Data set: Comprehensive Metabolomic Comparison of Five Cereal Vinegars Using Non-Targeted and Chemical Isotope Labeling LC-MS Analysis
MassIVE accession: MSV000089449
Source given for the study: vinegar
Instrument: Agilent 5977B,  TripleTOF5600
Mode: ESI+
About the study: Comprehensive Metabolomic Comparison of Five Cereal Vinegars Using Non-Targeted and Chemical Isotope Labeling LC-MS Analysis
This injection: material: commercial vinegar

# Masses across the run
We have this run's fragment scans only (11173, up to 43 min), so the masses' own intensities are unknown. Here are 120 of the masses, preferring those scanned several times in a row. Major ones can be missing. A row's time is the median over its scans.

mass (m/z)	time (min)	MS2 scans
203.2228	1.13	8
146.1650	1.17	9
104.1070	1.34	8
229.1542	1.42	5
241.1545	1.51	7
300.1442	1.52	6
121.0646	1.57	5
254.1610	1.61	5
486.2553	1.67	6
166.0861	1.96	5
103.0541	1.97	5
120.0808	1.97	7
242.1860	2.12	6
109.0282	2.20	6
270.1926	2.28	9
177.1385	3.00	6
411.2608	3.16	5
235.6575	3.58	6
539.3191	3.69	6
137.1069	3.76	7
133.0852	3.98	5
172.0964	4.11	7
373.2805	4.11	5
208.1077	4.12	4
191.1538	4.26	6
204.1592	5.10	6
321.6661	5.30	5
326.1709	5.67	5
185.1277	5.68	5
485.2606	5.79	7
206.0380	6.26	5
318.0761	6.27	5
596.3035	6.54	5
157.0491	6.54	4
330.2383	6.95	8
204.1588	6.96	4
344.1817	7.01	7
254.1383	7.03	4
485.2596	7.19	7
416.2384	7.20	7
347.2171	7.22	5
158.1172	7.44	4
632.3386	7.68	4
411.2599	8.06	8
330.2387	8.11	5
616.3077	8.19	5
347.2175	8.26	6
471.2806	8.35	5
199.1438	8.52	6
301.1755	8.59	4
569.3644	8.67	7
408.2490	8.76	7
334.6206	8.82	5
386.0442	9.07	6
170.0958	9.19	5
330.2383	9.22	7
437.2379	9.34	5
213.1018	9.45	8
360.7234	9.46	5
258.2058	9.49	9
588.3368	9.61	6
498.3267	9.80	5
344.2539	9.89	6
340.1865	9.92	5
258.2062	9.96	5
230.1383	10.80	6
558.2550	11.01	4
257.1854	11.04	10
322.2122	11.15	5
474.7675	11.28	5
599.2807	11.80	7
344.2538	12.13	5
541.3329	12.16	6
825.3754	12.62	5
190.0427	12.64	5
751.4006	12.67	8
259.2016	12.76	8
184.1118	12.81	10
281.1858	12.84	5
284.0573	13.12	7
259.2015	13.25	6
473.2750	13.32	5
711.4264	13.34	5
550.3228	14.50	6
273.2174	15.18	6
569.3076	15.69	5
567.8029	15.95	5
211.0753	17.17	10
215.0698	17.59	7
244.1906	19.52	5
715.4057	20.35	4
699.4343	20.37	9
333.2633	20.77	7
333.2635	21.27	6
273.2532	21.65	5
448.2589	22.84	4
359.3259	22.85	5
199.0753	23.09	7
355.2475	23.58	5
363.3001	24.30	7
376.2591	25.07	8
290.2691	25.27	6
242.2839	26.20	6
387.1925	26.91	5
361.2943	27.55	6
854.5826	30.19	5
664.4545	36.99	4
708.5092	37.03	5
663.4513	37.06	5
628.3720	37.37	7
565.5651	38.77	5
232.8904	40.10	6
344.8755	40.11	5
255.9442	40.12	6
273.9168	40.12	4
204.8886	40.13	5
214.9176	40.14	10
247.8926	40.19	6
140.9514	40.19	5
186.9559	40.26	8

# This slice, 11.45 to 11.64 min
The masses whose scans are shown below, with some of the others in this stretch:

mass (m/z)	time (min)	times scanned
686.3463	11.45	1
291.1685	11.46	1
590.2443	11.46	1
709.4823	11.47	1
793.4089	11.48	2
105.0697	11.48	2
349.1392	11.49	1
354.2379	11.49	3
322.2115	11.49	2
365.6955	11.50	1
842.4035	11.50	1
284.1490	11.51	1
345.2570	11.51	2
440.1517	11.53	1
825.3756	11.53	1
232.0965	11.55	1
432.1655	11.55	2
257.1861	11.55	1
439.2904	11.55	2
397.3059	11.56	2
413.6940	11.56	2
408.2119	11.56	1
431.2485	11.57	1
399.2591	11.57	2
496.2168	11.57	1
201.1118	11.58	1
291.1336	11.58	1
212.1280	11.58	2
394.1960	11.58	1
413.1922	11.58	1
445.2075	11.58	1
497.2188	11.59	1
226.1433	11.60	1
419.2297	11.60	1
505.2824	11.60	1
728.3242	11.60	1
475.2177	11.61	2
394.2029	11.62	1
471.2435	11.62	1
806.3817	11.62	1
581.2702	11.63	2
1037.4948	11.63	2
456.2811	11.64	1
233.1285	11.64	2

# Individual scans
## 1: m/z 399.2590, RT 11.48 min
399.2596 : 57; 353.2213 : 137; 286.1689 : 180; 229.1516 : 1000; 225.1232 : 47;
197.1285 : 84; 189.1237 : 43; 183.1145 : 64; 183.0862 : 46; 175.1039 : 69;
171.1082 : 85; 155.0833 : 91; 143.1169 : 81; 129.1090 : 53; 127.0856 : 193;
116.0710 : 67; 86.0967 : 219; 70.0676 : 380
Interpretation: C19H35N4O5+; most likely C19H34N4O5 as [M+H]+. No structure assigned.

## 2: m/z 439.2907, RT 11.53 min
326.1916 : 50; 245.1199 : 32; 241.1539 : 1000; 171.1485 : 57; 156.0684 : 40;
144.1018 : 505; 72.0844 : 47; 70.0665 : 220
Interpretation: C22H39N4O5+; most likely C22H38N4O5 as [M+H]+. No structure assigned.
Possible structures for C22H38N4O5 [M+H]+ (probability):
CCOC(=O)C1CCCN1C(=O)C1CCCN1C(=O)C(NC(=O)C(N)C(C)C)C(C)C (in silico), p=0.15
not listed, p=0.85
Peak assignments:
144.1018 C7H14NO2+
171.1485 C9H19N2O+
241.1539 C12H21N2O3+ loss of C10H18N2O2

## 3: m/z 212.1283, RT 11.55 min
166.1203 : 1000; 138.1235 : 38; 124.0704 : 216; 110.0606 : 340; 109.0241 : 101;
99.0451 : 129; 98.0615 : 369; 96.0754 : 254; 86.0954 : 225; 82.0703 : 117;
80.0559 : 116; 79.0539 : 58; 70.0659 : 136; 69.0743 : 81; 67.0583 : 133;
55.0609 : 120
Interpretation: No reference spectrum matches. Formula: undetermined. Small ions: 99.0451 C5H7O2+, 86.0954 C5H12N+, 79.0539 C6H7+, 70.0659 C4H8N+.

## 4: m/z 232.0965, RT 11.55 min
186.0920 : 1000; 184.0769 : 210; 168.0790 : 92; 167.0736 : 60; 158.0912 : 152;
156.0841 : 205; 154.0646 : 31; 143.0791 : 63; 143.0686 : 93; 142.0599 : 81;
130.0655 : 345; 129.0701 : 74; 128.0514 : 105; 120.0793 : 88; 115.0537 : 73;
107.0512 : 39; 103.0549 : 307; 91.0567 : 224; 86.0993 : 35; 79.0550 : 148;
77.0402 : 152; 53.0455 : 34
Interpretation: C13H14NO3+; most likely C13H13NO3 as [M+H]+. No structure assigned. Class: Carboxylic acids and derivatives.
Possible structures for C13H13NO3 [M+H]+ (probability):
2-(furan-2-ylamino)-3-phenylpropanoic acid, O=C(O)C(Cc1ccccc1)Nc1ccco1, p=0.14
O=C(O)C(Cc1ccccc1)N1CC=CC1=O (in silico), p=0.14
2-(but-3-ynoylamino)-3-phenylpropanoic acid, C#CCC(=O)NC(Cc1ccccc1)C(=O)O, p=0.03
not listed, p=0.69
Peak assignments:
79.0550 C6H7+ loss of C7H7NO3
103.0549 C8H7+ loss of C5H7NO3
115.0537 C9H7+ loss of C4H7NO3
129.0701 C10H9+ loss of C3H5NO3
130.0655 C9H8N+ loss of C4H6O3
184.0769 C12H10NO+ loss of CH4O2
186.0920 C12H12NO+ loss of CH2O2

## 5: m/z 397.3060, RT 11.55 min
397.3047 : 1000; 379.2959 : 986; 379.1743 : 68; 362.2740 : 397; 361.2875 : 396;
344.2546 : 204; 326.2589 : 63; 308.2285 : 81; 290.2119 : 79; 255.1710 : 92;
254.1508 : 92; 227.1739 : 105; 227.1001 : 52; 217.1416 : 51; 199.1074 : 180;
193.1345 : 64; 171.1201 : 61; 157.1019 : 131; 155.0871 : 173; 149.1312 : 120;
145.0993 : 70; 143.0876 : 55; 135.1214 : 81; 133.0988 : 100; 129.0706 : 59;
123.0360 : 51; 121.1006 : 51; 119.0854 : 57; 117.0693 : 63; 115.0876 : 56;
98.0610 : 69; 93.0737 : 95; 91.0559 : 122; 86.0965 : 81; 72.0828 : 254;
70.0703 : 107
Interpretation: Best ion formula, uncertain: C22H41N2O4+.
Peak assignments:
86.0965 C5H12N+
98.0610 C5H8NO+
115.0876 C5H11N2O+
117.0693 C9H9+
119.0854 C9H11+
121.1006 C9H13+
129.0706 C10H9+
157.1019 C12H13+
193.1345 C11H17N2O+
199.1074 C9H15N2O3+ loss of C13H26O
255.1710 C13H23N2O3+ loss of C9H18O
361.2875 C22H37N2O2+ loss of 2 H2O
379.2959 C22H39N2O3+ loss of H2O
397.3047 C22H41N2O4+ precursor

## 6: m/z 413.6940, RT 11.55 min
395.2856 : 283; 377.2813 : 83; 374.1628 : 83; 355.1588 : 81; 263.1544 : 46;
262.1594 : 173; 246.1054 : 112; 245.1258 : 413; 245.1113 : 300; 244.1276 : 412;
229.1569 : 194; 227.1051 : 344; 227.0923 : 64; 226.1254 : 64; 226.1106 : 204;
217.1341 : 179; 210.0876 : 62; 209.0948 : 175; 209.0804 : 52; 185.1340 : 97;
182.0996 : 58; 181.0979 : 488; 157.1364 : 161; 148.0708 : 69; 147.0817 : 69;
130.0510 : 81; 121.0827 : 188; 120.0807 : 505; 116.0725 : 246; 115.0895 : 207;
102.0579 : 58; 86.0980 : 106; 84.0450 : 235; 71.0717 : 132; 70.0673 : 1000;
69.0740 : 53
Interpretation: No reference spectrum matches. Formula: undetermined. Small ions: 120.0807 C8H10N+, 84.0450 C4H6NO+.

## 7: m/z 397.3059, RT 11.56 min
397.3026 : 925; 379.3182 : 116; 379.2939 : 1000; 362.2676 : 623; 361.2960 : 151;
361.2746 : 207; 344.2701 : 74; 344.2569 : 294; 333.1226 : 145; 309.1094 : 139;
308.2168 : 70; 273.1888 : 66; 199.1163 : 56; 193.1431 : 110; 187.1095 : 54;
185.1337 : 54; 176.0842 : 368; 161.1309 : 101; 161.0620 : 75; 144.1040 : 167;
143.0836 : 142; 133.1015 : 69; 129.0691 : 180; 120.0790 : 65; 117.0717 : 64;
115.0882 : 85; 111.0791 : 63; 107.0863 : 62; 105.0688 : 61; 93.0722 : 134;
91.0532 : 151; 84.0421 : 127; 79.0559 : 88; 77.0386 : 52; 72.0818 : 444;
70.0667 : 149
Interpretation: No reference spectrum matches. Formula candidates: C22H41N2O4+ 0.91. Top candidate: [M+H]+ of C22H40N2O4. If C22H41N2O4+: peaks explained: 379.2939 C22H39N2O3+, 362.2676 C22H36NO3+, 344.2569 C22H34NO2+, 193.1431 C9H21O4+, 185.1337 C14H17+, 133.1015 C10H13+, 129.0691 C10H9+, 107.0863 C8H11+, 105.0688 C8H9+, 91.0532 C7H7+, 77.0386 C6H5+, 72.0818 C4H10N+.

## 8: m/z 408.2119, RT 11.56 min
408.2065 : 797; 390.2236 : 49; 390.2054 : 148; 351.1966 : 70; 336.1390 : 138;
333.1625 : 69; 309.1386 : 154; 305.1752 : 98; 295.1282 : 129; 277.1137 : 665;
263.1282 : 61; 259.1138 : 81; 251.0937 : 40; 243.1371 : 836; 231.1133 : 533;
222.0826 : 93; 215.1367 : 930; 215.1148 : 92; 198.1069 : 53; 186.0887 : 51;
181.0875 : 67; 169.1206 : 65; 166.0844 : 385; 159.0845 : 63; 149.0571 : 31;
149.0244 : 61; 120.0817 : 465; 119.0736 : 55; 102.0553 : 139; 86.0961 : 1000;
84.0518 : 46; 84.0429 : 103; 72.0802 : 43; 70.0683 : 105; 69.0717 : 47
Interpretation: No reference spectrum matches. Formula: undetermined. Small ions: 120.0817 C8H10N+, 102.0553 C4H8NO2+, 86.0961 C5H12N+.

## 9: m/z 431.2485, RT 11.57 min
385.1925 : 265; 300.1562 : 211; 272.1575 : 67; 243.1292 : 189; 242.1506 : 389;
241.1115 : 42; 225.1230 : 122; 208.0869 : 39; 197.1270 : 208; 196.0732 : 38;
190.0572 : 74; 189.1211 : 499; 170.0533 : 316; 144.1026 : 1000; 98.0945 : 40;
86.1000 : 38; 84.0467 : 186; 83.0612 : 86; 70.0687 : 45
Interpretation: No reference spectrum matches. Formula: undetermined. Small ions: 144.1026 C7H14NO2+, 83.0612 C4H7N2+.

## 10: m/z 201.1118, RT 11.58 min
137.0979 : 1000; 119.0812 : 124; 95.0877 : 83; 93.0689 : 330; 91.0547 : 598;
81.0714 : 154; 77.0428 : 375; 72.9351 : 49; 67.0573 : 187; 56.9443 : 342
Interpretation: Best ion formula, uncertain: C10H17O4+. This spectrum alone may not be enough to confirm it. Some main peaks are unassigned, so the spectrum may be mixed.

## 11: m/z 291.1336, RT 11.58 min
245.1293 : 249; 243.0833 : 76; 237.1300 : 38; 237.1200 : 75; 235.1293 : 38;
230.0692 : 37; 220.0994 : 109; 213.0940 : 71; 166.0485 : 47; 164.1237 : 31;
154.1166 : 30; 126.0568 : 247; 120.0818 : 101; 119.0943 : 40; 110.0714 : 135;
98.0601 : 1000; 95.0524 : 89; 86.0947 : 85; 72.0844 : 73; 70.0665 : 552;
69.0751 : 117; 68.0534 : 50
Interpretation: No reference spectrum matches. Formula: undetermined. Losses from the precursor: CH2O2 to 245.1293. Small ions: 120.0818 C8H10N+.

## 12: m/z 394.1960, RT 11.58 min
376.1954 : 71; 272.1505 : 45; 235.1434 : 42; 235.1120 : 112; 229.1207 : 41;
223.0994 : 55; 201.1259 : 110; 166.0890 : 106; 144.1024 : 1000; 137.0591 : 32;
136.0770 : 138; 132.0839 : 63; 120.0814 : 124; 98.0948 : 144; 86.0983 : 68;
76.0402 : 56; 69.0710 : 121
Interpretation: C19H28N3O6+; most likely C19H27N3O6 as [M+H]+. No structure assigned. Class: Polypeptides.
Peak assignments:
69.0710 C5H9+
76.0402 C2H6NO2+
120.0814 C8H10N+
136.0770 C8H10NO+
144.1024 C7H14NO2+
201.1259 C12H15N3+•
235.1120 C17H15O+
235.1434 C13H19N2O2+ loss of C6H9NO4
272.1505 C13H22NO5+ loss of C6H6N2O

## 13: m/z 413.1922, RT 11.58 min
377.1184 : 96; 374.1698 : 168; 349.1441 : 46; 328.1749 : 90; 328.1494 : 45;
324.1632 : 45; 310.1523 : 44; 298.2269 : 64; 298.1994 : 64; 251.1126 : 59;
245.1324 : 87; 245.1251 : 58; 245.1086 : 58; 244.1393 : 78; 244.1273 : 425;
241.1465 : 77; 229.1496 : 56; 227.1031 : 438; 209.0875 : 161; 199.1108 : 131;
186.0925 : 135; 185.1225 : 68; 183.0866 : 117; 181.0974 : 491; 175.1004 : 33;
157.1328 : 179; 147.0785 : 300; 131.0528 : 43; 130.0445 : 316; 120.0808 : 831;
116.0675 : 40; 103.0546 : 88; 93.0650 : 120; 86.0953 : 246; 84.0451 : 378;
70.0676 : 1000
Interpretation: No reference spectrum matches. Formula: undetermined. Small ions: 120.0808 C8H10N+, 103.0546 C8H7+, 86.0953 C5H12N+, 84.0451 C4H6NO+.

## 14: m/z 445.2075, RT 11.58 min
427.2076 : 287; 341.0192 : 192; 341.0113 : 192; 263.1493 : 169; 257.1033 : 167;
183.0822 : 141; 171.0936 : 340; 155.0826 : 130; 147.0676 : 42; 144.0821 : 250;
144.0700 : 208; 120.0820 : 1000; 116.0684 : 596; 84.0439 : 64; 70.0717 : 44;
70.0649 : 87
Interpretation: Ion formula C19H33N4O6S+; adduct and structure open. May be an in-source fragment.
Peak assignments:
70.0649 C4H8N+
84.0439 C4H6NO+
120.0820 C8H10N+
144.0821 C10H10N+
147.0676 C7H7N4+
155.0826 C7H11N2O2+
183.0822 C8H13N3S+•
257.1033 C12H17O6+ loss of C7H16N4S

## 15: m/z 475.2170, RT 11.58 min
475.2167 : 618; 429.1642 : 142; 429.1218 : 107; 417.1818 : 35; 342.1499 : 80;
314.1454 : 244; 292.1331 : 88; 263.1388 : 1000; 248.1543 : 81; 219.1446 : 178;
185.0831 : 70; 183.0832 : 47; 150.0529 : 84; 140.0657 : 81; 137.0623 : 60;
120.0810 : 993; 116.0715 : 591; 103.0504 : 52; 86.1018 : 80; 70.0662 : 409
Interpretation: C23H31N4O7+; most likely C23H30N4O7 as [M+H]+. No structure assigned.
Possible structures for C23H32N4O8 [M+H-H2O]+ (probability):
CC(O)C(NC(=O)C(N)CCC(=O)O)C(=O)NC(Cc1ccccc1)C(=O)N1CCCC1C(=O)O (in silico), p=0.13
not listed, p=0.87
Peak assignments:
70.0662 C4H8N+
103.0504 C3H7N2O2+
116.0715 C5H10NO2+
120.0810 C8H10N+
185.0831 C10H9N4+
219.1446 C8H19N4O3+
263.1388 C14H19N2O3+
292.1331 C19H18NO2+ loss of C4H13N3O5
314.1454 C14H22N2O6+•
429.1642 C22H25N2O7+ loss of CH6N2
475.2167 C23H31N4O7+ precursor

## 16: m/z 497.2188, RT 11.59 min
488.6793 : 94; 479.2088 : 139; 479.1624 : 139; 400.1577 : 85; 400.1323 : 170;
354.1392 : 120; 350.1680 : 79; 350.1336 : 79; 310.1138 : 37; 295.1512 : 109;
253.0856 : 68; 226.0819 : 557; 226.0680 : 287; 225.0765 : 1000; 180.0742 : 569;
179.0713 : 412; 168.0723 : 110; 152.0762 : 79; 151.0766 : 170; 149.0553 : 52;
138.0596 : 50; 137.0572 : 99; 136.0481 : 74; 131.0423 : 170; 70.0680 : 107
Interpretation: Ion formula C24H34NO10+; adduct and structure open. What was isolated is the M+1 isotope of that ion.

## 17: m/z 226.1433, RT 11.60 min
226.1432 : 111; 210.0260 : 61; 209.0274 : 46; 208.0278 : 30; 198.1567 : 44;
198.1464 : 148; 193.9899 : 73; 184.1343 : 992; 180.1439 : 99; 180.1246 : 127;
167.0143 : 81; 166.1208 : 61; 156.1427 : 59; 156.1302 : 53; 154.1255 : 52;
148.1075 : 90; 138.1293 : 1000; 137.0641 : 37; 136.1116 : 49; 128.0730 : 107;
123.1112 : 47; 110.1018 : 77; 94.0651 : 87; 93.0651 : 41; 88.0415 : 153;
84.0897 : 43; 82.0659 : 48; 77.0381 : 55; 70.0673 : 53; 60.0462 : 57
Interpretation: C12H20NO3+; most likely C12H19NO3 as [M+H]+. No structure assigned. Some main peaks are unassigned, so the spectrum may be mixed.

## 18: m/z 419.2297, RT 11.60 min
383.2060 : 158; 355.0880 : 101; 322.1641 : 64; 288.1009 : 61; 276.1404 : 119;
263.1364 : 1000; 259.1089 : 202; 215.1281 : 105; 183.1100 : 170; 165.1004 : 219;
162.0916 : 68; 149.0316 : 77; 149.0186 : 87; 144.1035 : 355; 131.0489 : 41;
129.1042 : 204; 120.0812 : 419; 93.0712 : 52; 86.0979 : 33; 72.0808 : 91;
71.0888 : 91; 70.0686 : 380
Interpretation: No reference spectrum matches. Formula: undetermined. Small ions: 120.0812 C8H10N+, 72.0808 C4H10N+.

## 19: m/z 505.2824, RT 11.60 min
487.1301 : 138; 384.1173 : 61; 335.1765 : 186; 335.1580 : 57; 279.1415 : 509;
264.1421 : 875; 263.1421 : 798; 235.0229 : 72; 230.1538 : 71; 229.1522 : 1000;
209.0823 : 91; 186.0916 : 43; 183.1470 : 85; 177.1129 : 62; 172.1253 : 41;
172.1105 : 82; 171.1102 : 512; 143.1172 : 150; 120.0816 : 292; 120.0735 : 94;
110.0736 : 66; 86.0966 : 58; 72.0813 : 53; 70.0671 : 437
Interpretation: C25H38N5O6+; most likely C25H37N5O6 as [M+H]+. No structure assigned. What was isolated is the M+1 isotope of that ion.

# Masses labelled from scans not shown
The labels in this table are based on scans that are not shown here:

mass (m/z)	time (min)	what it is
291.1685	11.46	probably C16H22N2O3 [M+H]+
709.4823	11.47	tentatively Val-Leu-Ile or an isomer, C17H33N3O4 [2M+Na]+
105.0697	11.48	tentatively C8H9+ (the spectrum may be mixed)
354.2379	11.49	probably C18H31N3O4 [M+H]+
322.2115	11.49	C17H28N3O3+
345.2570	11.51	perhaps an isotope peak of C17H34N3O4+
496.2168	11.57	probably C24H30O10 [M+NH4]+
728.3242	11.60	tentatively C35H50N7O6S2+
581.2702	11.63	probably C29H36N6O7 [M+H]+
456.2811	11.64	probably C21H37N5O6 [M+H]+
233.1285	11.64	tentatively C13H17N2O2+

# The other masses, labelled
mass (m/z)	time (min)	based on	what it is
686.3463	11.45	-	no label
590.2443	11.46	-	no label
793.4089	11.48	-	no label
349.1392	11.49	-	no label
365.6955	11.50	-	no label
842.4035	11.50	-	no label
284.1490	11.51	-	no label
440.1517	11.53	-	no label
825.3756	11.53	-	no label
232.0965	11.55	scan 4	probably C13H13NO3 [M+H]+
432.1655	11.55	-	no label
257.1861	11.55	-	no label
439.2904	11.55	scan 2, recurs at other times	probably C22H38N4O5 [M+H]+ (perhaps background, or a peak's tail)
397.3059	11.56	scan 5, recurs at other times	tentatively C22H41N2O4+ (perhaps background, or a peak's tail)
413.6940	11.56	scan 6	no label
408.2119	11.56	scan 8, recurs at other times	no label (perhaps background, or a peak's tail)
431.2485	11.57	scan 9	no label
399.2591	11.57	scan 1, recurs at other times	probably C19H34N4O5 [M+H]+ (perhaps background, or a peak's tail)
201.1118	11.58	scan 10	tentatively C10H17O4+ (the spectrum may be mixed)
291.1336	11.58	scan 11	no label
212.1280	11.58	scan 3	no label
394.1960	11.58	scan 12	probably C19H27N3O6 [M+H]+
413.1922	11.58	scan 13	no label
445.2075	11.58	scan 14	probably C19H33N4O6S+
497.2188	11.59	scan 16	perhaps an isotope peak of C24H34NO10+
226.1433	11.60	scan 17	probably C12H19NO3 [M+H]+ (the spectrum may be mixed)
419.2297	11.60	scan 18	no label
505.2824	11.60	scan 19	perhaps an isotope peak of C25H38N5O6+
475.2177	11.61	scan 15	probably C23H30N4O7 [M+H]+
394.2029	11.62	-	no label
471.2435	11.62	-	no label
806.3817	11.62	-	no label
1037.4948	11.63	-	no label